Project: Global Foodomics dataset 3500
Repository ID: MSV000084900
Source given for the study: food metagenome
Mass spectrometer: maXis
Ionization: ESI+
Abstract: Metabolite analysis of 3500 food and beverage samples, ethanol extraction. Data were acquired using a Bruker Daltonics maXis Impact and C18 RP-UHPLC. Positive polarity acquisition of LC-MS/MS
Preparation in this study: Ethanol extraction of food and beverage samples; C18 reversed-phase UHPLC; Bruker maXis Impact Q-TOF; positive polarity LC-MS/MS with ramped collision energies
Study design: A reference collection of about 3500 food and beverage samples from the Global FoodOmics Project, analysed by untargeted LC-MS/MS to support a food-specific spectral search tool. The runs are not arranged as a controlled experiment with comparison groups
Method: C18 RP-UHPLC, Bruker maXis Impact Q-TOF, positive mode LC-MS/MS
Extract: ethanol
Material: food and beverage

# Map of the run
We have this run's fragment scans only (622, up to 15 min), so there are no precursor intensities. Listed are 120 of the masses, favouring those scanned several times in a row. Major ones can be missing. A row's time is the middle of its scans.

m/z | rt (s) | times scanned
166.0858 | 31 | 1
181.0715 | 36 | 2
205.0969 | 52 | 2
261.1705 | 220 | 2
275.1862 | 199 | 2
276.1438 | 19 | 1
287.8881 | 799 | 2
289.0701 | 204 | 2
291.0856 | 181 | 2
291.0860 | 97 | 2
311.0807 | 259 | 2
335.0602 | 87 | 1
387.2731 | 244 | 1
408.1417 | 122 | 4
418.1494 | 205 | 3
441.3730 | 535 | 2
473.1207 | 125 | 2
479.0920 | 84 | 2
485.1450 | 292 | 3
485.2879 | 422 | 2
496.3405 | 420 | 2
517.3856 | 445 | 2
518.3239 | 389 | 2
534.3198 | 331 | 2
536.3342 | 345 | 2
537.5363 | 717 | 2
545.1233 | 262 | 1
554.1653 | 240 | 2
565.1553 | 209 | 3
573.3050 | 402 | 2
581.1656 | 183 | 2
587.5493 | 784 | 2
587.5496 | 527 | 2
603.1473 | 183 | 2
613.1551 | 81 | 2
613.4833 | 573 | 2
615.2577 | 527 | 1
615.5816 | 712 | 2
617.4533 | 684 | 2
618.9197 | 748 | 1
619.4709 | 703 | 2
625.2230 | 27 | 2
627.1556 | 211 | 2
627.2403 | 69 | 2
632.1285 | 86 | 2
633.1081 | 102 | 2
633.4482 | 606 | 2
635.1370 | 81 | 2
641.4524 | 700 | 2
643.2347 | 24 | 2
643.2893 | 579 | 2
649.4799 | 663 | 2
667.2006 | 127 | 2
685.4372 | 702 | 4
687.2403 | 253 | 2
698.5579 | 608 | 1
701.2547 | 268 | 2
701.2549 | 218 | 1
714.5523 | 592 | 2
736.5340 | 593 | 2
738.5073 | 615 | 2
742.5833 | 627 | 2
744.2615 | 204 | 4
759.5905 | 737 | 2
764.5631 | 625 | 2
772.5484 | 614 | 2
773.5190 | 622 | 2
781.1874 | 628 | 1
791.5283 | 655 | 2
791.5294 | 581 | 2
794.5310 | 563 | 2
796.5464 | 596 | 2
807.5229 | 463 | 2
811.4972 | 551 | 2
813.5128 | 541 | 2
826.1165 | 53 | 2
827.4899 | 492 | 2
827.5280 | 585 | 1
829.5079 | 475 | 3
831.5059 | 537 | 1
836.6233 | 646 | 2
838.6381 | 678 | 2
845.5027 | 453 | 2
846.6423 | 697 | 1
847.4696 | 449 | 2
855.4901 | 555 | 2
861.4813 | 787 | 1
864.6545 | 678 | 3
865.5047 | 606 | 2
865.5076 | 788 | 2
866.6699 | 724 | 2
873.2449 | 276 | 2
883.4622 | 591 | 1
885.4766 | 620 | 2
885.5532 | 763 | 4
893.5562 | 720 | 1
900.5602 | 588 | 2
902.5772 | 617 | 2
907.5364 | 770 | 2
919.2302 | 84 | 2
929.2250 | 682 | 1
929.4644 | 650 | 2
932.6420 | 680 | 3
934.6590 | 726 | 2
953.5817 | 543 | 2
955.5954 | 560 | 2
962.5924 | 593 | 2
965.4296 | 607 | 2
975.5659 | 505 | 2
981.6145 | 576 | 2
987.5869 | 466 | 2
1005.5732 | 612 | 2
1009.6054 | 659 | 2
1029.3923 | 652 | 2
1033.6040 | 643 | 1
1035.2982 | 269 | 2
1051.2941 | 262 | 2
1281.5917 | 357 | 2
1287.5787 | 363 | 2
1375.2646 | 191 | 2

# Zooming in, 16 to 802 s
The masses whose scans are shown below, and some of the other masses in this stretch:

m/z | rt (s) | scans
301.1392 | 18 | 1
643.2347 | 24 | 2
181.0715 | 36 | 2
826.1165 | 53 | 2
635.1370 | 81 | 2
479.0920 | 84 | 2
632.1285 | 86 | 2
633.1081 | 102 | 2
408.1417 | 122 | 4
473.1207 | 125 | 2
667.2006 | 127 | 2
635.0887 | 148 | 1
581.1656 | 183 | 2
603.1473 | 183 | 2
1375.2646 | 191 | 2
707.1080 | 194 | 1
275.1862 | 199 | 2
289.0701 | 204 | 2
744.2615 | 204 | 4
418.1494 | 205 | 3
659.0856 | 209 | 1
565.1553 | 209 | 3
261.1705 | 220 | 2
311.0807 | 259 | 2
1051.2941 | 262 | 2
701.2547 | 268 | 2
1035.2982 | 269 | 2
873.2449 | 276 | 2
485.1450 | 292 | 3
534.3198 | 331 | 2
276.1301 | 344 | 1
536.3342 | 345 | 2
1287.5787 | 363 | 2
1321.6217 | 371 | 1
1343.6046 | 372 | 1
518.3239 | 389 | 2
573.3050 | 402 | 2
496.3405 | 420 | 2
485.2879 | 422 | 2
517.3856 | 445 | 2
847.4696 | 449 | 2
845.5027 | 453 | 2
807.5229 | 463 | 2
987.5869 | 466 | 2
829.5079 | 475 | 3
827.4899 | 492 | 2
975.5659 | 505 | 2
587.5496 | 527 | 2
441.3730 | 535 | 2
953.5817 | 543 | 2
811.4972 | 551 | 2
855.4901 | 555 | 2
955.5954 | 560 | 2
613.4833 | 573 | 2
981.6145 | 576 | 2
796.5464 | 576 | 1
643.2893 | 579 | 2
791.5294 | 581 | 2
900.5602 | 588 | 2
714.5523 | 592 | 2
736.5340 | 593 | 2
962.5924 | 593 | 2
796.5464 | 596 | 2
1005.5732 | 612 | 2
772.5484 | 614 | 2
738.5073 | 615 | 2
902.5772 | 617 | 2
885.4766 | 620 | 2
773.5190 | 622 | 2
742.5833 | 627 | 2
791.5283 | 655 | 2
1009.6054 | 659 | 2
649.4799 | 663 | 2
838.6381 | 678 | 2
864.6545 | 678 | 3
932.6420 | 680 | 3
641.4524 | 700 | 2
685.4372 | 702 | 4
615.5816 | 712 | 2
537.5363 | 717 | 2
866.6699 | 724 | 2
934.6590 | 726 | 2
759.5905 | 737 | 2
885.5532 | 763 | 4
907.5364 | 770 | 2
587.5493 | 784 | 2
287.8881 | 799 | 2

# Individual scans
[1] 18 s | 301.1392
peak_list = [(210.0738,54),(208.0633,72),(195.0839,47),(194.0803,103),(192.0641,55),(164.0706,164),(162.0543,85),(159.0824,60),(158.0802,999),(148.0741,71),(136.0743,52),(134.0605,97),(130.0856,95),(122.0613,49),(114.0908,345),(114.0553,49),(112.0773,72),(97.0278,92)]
Ion formula probably C11H22N2NaO6+. This ion alone may not settle the call.
Assigned peaks: 210.0738 C8H13NNaO4+ loss of C3H9NO2; 194.0803 C10H12NO3+; 192.0641 C10H10NO3+; 164.0706 C9H10NO2+; 162.0543 C9H8NO2+; 158.0802 C7H12NO3+ loss of C4H10NNaO3; 148.0741 C9H10NO+; 136.0743 C8H10NO+; 134.0605 C8H8NO+; 130.0856 C6H12NO2+ loss of C5H10NNaO4; 114.0908 C6H12NO+ loss of C5H10NNaO5; 114.0553 C5H8NO2+ loss of C6H14NNaO4; 97.0278 C5H5O2+

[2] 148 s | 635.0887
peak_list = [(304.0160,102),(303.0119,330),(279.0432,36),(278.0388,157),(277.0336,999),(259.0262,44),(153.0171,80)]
Likely formula C27H22O18 ([M+H]+, ion C27H23O18+).
Assigned peaks: 277.0336 C13H9O7+; 153.0171 C7H5O4+

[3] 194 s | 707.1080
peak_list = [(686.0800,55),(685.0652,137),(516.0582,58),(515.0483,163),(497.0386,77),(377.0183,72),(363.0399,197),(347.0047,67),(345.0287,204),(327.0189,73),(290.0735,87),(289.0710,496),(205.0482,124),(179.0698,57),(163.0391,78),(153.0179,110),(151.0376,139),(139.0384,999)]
Tentative formulas, best first: C30H27O20+ 0.54. Top candidate: [M+H]+ of C30H26O20. If C30H27O20+: fragment formulas: 515.0483 C16H19O19+, 497.0386 C16H17O18+, 363.0399 C9H15O15+, 345.0287 C9H13O14+, 327.0189 C9H11O13+, 289.0710 C15H13O6+, 205.0482 C11H9O4+, 179.0698 C10H11O3+, 163.0391 C9H7O3+, 153.0179 C7H5O4+, 151.0376 C8H7O3+, 139.0384 C7H7O3+. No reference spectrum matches.

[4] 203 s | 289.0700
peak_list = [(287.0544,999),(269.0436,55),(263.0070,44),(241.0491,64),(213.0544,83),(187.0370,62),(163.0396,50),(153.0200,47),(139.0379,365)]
Likely formula C15H12O6 ([M+H]+, ion C15H13O6+).

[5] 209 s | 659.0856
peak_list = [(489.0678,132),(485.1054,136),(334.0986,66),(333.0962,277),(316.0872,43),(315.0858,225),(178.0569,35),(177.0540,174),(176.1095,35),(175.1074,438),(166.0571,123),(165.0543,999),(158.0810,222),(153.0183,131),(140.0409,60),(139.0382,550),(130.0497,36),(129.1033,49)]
Tentatively 1,2,6-Trigalloylglucose, O=C(OCC1OC(OC(=O)c2cc(O)c(O)c(O)c2)C(OC(=O)c2cc(O)c(O)c(O)c2)C(O)C1O)c1cc(O)c(O)c(O)c1 or a related isomer (C27H24O18, [M+Na]+).
Assigned peaks: 333.0962 C17H17O7+; 315.0858 C17H15O6+; 177.0540 C10H9O3+; 165.0543 C9H9O3+; 153.0183 C7H5O4+; 139.0382 C7H7O3+

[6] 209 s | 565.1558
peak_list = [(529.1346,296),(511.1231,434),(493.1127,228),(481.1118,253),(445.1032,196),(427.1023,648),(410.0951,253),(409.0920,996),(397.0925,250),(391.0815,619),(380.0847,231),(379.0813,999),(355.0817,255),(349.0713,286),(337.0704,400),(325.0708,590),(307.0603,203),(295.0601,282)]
Ion formula C26H29O14+; adduct and structure open.
Assigned peaks: 529.1346 C26H25O12+ loss of 2 H2O; 511.1231 C26H23O11+ loss of 3 H2O; 493.1127 C26H21O10+; 481.1118 C25H21O10+; 427.1023 C22H19O9+ loss of C4H10O5; 397.0925 C21H17O8+ loss of C5H12O6; 355.0817 C19H15O7+; 337.0704 C19H13O6+; 325.0708 C18H13O6+; 307.0603 C18H11O5+; 295.0601 C17H11O5+

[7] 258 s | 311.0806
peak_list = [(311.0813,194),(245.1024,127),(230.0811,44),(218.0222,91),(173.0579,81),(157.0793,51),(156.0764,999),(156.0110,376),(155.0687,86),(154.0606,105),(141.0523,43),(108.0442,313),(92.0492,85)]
[M+H]+ of C12H14N4O4S, probably Sulfadimethoxine, COc1cc(NS(=O)(=O)c2ccc(N)cc2)nc(OC)n1.
Chance of each structure for C12H14N4O4S [M+H]+: Sulfadimethoxine, COc1cc(NS(=O)(=O)c2ccc(N)cc2)nc(OC)n1, p=0.79; sulphamoprine, COc1cc(OC)nc(NS(=O)(=O)c2ccc(N)cc2)n1, p=0.09; Sulfadoxine, COc1ncnc(NS(=O)(=O)c2ccc(N)cc2)c1OC, p=0.05; other, p=0.07
Assigned peaks: 311.0813 C12H15N4O4S+ (precursor); 245.1024 C12H13N4O2+ loss of H2O2S; 218.0222 C6H8N3O4S+ loss of C6H7N; 156.0764 C6H10N3O2+ loss of C6H5NO2S; 156.0110 C6H6NO2S+ loss of C6H9N3O2; 154.0606 C6H8N3O2+ loss of C6H7NO2S; 108.0442 C6H6NO+; 92.0492 C6H6N+

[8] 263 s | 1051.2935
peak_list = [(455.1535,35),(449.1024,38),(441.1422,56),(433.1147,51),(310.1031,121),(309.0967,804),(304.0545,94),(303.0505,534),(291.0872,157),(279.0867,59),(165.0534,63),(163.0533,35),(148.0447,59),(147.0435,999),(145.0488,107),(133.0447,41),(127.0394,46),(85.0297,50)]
Likely formula C47H54O27 ([M+H]+, ion C47H55O27+). Class: Flavonoids.
Chance of each structure for C47H54O27 [M+H]+: Camelliquercetiside A, CC1OC(OCC2OC(Oc3c(-c4ccc(O)c(O)c4)oc4cc(O)cc(O)c4c3=O)C(OC(=O)C=Cc3ccc(O)cc3)C(OC3OCC(O)C(O)C3O)C2O)C(O)C(OC2OC(CO)C(O)C(O)C2O)C1O, p=0.11; other, p=0.89
Assigned peaks: 441.1422 C13H29O16+; 310.1031 C15H18O7+•; 309.0967 C15H17O7+; 303.0505 C15H11O7+; 291.0872 C15H15O6+; 279.0867 C14H15O6+; 165.0534 C9H9O3+; 147.0435 C9H7O2+; 145.0488 C6H9O4+; 127.0394 C6H7O3+

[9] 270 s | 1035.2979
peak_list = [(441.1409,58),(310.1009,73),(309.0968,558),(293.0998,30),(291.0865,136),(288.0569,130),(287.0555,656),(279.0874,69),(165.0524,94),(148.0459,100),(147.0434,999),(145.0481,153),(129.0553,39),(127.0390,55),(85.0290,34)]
Tentatively CC1OC(OCC2OC(Oc3c(-c4ccc(O)cc4)oc4cc(O)cc(O)c4c3=O)C(OC(=O)C=Cc3ccc(O)cc3)C(OC3OCC(O)C(O)C3O)C2O)C(O)C(OC2OC(CO)C(O)C(O)C2O)C1O or a related isomer (C47H54O26, [M+H]+).
Chance of each structure for C47H54O26 [M+H]+: CC1OC(OCC2OC(Oc3c(-c4ccc(O)cc4)oc4cc(O)cc(O)c4c3=O)C(OC(=O)C=Cc3ccc(O)cc3)C(OC3OCC(O)C(O)C3O)C2O)C(O)C(OC2OC(CO)C(O)C(O)C2O)C1O, p=0.40; CC1OC(OCC2OC(Oc3c(-c4ccc(O)cc4)oc4cc(O)cc(O)c4c3=O)C(OC(=O)C=Cc3ccc(O)cc3)C(OC3OC(CO)C(O)C(O)C3O)C2O)C(O)C(OC2OCC(O)C(O)C2O)C1O (in silico), p=0.04; other, p=0.56
Assigned peaks: 309.0968 C15H17O7+; 291.0865 C15H15O6+; 287.0555 C15H11O6+; 279.0874 C14H15O6+; 147.0434 C9H7O2+; 145.0481 C6H9O4+; 127.0390 C6H7O3+

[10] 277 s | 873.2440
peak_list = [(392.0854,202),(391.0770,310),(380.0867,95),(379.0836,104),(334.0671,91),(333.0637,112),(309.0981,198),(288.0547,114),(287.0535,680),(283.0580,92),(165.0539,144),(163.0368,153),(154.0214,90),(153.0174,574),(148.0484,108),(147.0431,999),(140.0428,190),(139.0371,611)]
Tentatively CC1OC(Oc2cc(O)c3c(=O)c(OC4OCC(O)C(O)C4OC4OC(COC(=O)C=Cc5ccc(O)cc5)C(O)C(O)C4O)c(-c4ccc(O)cc4)oc3c2)C(O)C(O)C1O or a related isomer (C41H44O21, [M+H]+).
Assigned peaks: 392.0854 C22H16O7+•; 391.0770 C22H15O7+; 379.0836 C14H19O12+; 333.0637 C9H17O13+; 309.0981 C15H17O7+; 287.0535 C15H11O6+; 283.0580 C16H11O5+; 165.0539 C9H9O3+; 153.0174 C7H5O4+; 147.0431 C9H7O2+

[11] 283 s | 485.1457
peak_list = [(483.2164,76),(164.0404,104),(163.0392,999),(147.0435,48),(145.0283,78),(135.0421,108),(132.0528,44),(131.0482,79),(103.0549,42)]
Tentatively O=C(C=Cc1ccccc1)OC1CC(O)(C(=O)O)CC(OC(=O)C=Cc2ccc(O)c(O)c2)C1O or a related isomer (C25H24O10, [M+H]+).
Chance of each structure for C25H24O10 [M+H]+: O=C(C=Cc1ccccc1)OC1CC(O)(C(=O)O)CC(OC(=O)C=Cc2ccc(O)c(O)c2)C1O, p=0.36; O=C(C=Cc1ccc(O)c(O)c1)OC1CC(O)(C(=O)O)CC(O)C1OC(=O)C=Cc1ccccc1 (in silico), p=0.06; O=C(C=Cc1ccccc1)OC1CC(O)(C(=O)O)CC(O)C1OC(=O)C=Cc1ccc(O)c(O)c1 (in silico), p=0.06; other, p=0.52
Assigned peaks: 163.0392 C9H7O3+; 147.0435 C9H7O2+; 145.0283 C9H5O2+; 131.0482 C9H7O+; 103.0549 C8H7+

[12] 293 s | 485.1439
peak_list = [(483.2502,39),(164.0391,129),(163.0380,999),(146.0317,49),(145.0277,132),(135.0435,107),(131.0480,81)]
Tentatively O=C(C=Cc1ccccc1)OC1CC(O)(C(=O)O)CC(OC(=O)C=Cc2ccc(O)c(O)c2)C1O or a related isomer (C25H24O10, [M+H]+).
Chance of each structure for C25H24O10 [M+H]+: O=C(C=Cc1ccccc1)OC1CC(O)(C(=O)O)CC(OC(=O)C=Cc2ccc(O)c(O)c2)C1O, p=0.36; O=C(C=Cc1ccc(O)c(O)c1)OC1CC(O)(C(=O)O)CC(O)C1OC(=O)C=Cc1ccccc1 (in silico), p=0.06; O=C(C=Cc1ccccc1)OC1CC(O)(C(=O)O)CC(O)C1OC(=O)C=Cc1ccc(O)c(O)c1 (in silico), p=0.06; other, p=0.52
Assigned peaks: 163.0380 C9H7O3+; 145.0277 C9H5O2+; 135.0435 C8H7O2+; 131.0480 C9H7O+

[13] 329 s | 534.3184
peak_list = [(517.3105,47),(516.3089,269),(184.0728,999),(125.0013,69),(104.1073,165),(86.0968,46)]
A weak lead: LPC 18:3;O, C26H48NO8P, [M+H]+.
Assigned peaks: 516.3089 C26H47NO7P+ loss of H2O; 184.0728 C5H15NO4P+; 104.1073 C5H14NO+; 86.0968 C5H12N+

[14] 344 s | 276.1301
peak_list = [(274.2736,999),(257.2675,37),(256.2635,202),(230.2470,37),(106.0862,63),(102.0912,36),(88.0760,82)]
Small ions: 106.0862 C4H12NO2+, 88.0760 C4H10NO+. No confident formula. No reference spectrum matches.

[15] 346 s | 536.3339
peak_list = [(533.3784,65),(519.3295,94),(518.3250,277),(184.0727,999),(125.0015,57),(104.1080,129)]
A weak lead: LPC 18:2;O, C26H50NO8P, [M+H]+.
Assigned peaks: 518.3250 C26H49NO7P+ loss of H2O; 184.0727 C5H15NO4P+

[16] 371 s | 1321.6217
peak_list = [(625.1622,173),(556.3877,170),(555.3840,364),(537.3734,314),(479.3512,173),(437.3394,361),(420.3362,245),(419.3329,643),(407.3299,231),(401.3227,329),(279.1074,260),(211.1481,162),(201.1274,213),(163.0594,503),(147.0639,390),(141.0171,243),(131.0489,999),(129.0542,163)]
Tentatively Assamsaponin J, CC(=O)OC1C(OC(=O)C=Cc2ccccc2)C2(CO)C(OC(C)=O)CC3(C)C(=CCC4C5(C)CCC(OC6OC(C(=O)O)C(O)C(OC7OCC(O)C(O)C7OC7OC(C)C(O)C(O)C7O)C6OC6OC(CO)C(O)C(O)C6O)C(C)(C)C5CCC43C)C2CC1(C)C or a related isomer (C66H96O27, [M+H]+).
Chance of each structure for C66H96O27 [M+H]+: Assamsaponin J, CC(=O)OC1C(OC(=O)C=Cc2ccccc2)C2(CO)C(OC(C)=O)CC3(C)C(=CCC4C5(C)CCC(OC6OC(C(=O)O)C(O)C(OC7OCC(O)C(O)C7OC7OC(C)C(O)C(O)C7O)C6OC6OC(CO)C(O)C(O)C6O)C(C)(C)C5CCC43C)C2CC1(C)C, p=0.35; other, p=0.65
Assigned peaks: 479.3512 C32H47O3+; 437.3394 C30H45O2+; 419.3329 C23H47O6+; 407.3299 C29H43O+; 401.3227 C23H45O5+; 279.1074 C11H19O8+; 211.1481 C16H19+; 201.1274 C14H17O+; 163.0594 C6H11O5+; 147.0639 C6H11O4+; 141.0171 C6H5O4+; 131.0489 C9H7O+; 129.0542 C6H9O3+

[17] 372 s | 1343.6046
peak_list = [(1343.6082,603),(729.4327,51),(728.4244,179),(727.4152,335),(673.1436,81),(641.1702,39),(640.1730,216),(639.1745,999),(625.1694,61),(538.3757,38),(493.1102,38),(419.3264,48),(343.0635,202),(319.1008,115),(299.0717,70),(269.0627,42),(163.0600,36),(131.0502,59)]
Appears at about the same time as scan 16, and the two masses fit one molecule, C66H96O27, as [M+H]+ there and [M+Na]+ here. So this ion is probably C66H96NaO27+.

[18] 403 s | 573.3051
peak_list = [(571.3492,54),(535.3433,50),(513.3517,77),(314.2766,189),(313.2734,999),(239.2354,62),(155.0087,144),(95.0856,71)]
Likely the lipid LPI 16:0 (C25H49O12P, [M+H]+).
Assigned peaks: 313.2734 C19H37O3+; 239.2354 C16H31O+; 155.0087 C3H8O5P+; 95.0856 C7H11+

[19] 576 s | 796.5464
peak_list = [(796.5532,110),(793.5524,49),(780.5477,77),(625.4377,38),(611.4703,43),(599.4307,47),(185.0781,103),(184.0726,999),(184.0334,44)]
Likely formula C44H78NO9P ([M+H]+, ion C44H79NO9P+).
Assigned peaks: 796.5532 C44H79NO9P+ (precursor); 184.0726 C5H15NO4P+

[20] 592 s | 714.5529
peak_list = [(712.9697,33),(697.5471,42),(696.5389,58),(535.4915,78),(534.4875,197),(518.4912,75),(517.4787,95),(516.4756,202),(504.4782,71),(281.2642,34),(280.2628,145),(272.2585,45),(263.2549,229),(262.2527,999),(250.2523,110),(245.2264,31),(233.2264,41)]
A weak lead: HexCer 34:2;O3, C40H75NO9, [M+H]+.
Assigned peaks: 696.5389 C40H74NO8+ loss of H2O; 534.4875 C34H64NO3+ loss of C6H12O6; 518.4912 C34H64NO2+ loss of C6H12O7; 516.4756 C34H62NO2+ loss of C6H14O7; 504.4782 C33H62NO2+; 280.2628 C18H34NO+; 272.2585 C16H34NO2+; 262.2527 C18H32N+; 250.2523 C17H32N+; 233.2264 C17H29+

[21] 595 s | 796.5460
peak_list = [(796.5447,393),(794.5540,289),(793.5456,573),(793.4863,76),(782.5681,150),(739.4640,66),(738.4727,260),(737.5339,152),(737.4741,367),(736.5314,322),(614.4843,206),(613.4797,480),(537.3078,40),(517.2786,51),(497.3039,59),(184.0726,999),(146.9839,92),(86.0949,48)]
Ion formula probably C42H80NNaO9P+.
Assigned peaks: 796.5447 C42H80NNaO9P+ (precursor); 738.4727 C39H72NaO9P+•; 737.4741 C39H71NaO9P+ loss of C3H9N; 146.9839 C4H4O4P+; 86.0949 C5H12N+

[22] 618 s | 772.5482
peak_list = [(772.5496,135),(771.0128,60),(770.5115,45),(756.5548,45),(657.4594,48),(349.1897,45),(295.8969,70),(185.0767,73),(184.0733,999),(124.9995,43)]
Likely the lipid PC 34:3;O (C42H78NO9P, [M+H]+).
Assigned peaks: 772.5496 C42H79NO9P+ (precursor); 657.4594 C40H66O5P+; 349.1897 C20H30O3P+; 184.0733 C5H15NO4P+; 124.9995 C2H6O4P+

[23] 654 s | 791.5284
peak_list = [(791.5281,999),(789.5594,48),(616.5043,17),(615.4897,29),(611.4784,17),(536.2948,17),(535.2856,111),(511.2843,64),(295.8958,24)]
Ion formula probably C42H77N2NaO8P+. This ion alone may not settle the call.

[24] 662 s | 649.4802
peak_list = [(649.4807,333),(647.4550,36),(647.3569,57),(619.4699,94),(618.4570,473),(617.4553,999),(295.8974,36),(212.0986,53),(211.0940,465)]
Likely formula C40H66O5 ([M+Na]+, ion C40H66NaO5+).
Assigned peaks: 649.4807 C40H66NaO5+ (precursor); 619.4699 C39H64NaO4+ loss of CH2O; 617.4553 C39H62NaO4+ loss of CH4O; 211.0940 C9H16NaO4+

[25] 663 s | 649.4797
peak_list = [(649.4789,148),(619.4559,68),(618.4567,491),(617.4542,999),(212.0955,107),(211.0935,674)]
Likely formula C40H66O5 ([M+Na]+, ion C40H66NaO5+). Class: Prenol lipids.
Assigned peaks: 649.4789 C40H66NaO5+ (precursor); 617.4542 C39H62NaO4+ loss of CH4O; 211.0935 C9H16NaO4+

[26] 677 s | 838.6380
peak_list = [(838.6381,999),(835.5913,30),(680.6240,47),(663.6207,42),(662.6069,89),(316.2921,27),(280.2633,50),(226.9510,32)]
A weak lead: HexCer 40:1;O4, C46H89NO10, [M+Na]+. This ion alone may not settle the call.
Assigned peaks: 838.6381 C46H89NNaO10+ (precursor); 680.6240 C44H83NNaO2+ loss of C2H6O8; 663.6207 C41H84NaO4+ loss of C5H5NO6; 280.2633 C18H34NO+

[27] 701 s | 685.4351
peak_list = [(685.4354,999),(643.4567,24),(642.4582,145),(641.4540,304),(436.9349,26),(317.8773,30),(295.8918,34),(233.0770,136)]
Ion formula probably C42H63NaO4P+. This ion alone may not settle the call.

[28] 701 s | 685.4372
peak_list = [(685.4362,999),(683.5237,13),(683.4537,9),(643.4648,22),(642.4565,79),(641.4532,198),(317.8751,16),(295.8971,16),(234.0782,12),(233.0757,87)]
Ion formula probably C42H63NaO4P+. This ion alone may not settle the call.

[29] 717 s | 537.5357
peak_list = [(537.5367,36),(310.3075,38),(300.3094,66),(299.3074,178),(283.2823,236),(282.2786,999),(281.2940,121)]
Tentatively N-[2-(hexadecanoylamino)ethyl]hexadecanamide, CCCCCCCCCCCCCCCC(=O)NCCNC(=O)CCCCCCCCCCCCCCC or a related isomer (C34H68N2O2, [M+H]+).
Assigned peaks: 537.5367 C34H69N2O2+ (precursor); 282.2786 C18H36NO+; 281.2940 C18H37N2+

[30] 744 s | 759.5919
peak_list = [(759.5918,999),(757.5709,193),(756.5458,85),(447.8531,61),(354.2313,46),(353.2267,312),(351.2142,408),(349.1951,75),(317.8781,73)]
Tentative formulas, best first: C43H84O8P+ 0.30; C50H79O5+ 0.10. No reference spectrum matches.

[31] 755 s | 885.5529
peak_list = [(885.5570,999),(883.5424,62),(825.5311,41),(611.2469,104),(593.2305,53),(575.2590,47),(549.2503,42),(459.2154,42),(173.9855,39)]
Ion formula probably C55H73N4O6+. This scan alone may not settle the call.

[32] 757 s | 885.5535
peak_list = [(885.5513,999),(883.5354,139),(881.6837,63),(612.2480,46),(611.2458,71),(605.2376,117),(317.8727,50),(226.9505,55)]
Ion formula probably C55H73N4O6+. This scan alone may not settle the call.

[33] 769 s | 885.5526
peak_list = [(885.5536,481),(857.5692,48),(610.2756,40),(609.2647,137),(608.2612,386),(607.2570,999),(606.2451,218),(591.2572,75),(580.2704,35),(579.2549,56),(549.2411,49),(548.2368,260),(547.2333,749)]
Likely formula C55H72N4O6 ([M+H]+, ion C55H73N4O6+).
Assigned peaks: 885.5536 C55H73N4O6+ (precursor); 607.2570 C35H35N4O6+; 606.2451 C35H34N4O6+•; 591.2572 C35H35N4O5+; 579.2549 C34H35N4O5+; 547.2333 C33H31N4O4+

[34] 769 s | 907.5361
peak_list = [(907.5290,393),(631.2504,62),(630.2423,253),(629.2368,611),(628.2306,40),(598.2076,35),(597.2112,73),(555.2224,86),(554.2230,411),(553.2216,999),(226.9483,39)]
Ion formula probably C55H72N4NaO6+.
Chance of each structure for C55H72N4O6 [M+Na]+: Pheophytin-b, C=Cc1c(C)c2cc3nc(c4c5[nH]c(cc6nc(cc1[nH]2)C(C=O)=C6CC)c(C)c5C(=O)C4C(=O)OC)C(CCC(=O)OCC=C(C)CCCC(C)CCCC(C)CCCC(C)C)C3C, p=0.12; other, p=0.88
Assigned peaks: 907.5290 C55H72N4NaO6+ (precursor); 597.2112 C34H30N4NaO5+

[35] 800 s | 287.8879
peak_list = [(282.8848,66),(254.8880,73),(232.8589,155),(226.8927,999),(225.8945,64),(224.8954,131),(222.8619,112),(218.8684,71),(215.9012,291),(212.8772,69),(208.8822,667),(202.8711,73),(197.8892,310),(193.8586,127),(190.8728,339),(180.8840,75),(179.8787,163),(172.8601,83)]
Reads as inorganic or metal-containing ion.

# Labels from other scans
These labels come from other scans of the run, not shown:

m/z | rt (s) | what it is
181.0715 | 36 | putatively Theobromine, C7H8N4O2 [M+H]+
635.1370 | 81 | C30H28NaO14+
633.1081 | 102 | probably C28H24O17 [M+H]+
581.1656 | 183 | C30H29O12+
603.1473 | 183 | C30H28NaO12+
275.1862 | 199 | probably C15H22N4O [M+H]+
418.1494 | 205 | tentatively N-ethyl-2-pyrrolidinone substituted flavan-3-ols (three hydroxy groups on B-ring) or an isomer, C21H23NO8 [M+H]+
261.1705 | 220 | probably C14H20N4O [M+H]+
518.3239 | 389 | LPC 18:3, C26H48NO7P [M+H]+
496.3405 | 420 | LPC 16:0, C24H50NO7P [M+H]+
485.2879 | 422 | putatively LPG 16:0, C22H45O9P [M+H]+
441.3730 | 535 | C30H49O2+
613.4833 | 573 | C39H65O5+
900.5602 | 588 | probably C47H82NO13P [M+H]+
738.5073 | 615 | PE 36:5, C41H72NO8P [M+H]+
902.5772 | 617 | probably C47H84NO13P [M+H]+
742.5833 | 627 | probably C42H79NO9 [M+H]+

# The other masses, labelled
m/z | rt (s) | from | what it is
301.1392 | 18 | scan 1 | tentatively C11H22N2NaO6+
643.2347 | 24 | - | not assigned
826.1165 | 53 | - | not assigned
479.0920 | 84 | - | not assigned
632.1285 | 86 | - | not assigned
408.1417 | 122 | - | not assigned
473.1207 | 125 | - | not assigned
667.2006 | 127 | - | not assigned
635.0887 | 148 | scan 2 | probably C27H22O18 [M+H]+
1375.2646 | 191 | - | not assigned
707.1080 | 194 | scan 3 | not assigned
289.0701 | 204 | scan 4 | probably C15H12O6 [M+H]+
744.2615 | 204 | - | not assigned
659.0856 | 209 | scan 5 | tentatively 1,2,6-Trigalloylglucose or an isomer, C27H24O18 [M+Na]+
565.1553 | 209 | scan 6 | C26H29O14+
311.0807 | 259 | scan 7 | likely Sulfadimethoxine, C12H14N4O4S [M+H]+, often an added standard
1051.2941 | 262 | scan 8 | probably C47H54O27 [M+H]+
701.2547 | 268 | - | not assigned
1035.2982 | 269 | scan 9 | tentatively CC1OC(OCC2OC(Oc3c(-c4ccc(O)cc4)oc4cc(O)cc(O)c4c3=O)C(OC(=O)C=Cc3ccc(O)cc3)C(OC3OCC(O)C(O)C3O)C2O)C(O)C(OC2OC(CO)C(O)C(O)C2O)C1O or an isomer, C47H54O26 [M+H]+
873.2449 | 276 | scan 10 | tentatively CC1OC(Oc2cc(O)c3c(=O)c(OC4OCC(O)C(O)C4OC4OC(COC(=O)C=Cc5ccc(O)cc5)C(O)C(O)C4O)c(-c4ccc(O)cc4)oc3c2)C(O)C(O)C1O or an isomer, C41H44O21 [M+H]+
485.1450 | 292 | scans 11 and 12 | tentatively O=C(C=Cc1ccccc1)OC1CC(O)(C(=O)O)CC(OC(=O)C=Cc2ccc(O)c(O)c2)C1O or an isomer, C25H24O10 [M+H]+
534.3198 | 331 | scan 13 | tentatively LPC 18:3;O, C26H48NO8P [M+H]+
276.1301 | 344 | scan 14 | not assigned
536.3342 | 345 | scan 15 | tentatively LPC 18:2;O, C26H50NO8P [M+H]+
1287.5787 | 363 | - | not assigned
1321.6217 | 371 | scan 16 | tentatively Assamsaponin J or an isomer, C66H96O27 [M+H]+
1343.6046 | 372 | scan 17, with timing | probably [M+Na]+ of the molecule that gives 1321.6217 (tentatively Assamsaponin J or an isomer)
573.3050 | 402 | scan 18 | likely LPI 16:0, C25H49O12P [M+H]+
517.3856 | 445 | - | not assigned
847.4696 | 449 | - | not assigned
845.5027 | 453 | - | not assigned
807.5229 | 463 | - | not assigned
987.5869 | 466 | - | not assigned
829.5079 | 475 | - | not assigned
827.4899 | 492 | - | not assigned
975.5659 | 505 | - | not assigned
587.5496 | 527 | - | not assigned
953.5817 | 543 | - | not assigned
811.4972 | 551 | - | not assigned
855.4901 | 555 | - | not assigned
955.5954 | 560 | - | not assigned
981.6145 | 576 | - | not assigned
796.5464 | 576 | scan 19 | probably C44H78NO9P [M+H]+
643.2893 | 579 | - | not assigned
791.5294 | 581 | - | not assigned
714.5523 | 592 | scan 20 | tentatively HexCer 34:2;O3, C40H75NO9 [M+H]+
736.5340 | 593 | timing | probably [M+Na]+ of the molecule that gives 714.5523 (tentatively HexCer 34:2;O3)
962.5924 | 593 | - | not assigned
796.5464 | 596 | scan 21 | tentatively C42H80NNaO9P+
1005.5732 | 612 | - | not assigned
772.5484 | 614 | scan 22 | likely PC 34:3;O, C42H78NO9P [M+H]+
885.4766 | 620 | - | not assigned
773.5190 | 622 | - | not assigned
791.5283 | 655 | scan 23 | tentatively C42H77N2NaO8P+
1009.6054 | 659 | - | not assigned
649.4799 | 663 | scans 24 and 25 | probably C40H66O5 [M+Na]+
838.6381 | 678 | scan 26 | tentatively HexCer 40:1;O4, C46H89NO10 [M+Na]+
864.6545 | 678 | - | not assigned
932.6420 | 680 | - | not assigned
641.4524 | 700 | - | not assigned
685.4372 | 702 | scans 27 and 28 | tentatively C42H63NaO4P+
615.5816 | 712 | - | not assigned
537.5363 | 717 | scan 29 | tentatively N-[2-(hexadecanoylamino)ethyl]hexadecanamide or an isomer, C34H68N2O2 [M+H]+, usually a lab contaminant
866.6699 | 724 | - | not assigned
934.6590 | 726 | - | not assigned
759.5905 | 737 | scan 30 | not assigned
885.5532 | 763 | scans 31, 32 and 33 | probably C55H72N4O6 [M+H]+
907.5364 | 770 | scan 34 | tentatively C55H72N4NaO6+
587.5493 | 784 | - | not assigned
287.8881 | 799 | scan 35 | probably an inorganic or metal-containing ion

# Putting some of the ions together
- At 371 s, 2 masses probably come from one molecule, tentatively Assamsaponin J or an isomer (C66H96O27): 1321.6217 [M+H]+ and 1343.6046 [M+Na]+.
- At 592 s, 2 masses probably come from one molecule, tentatively HexCer 34:2;O3 (C40H75NO9): 714.5523 [M+H]+ and 736.5340 [M+Na]+.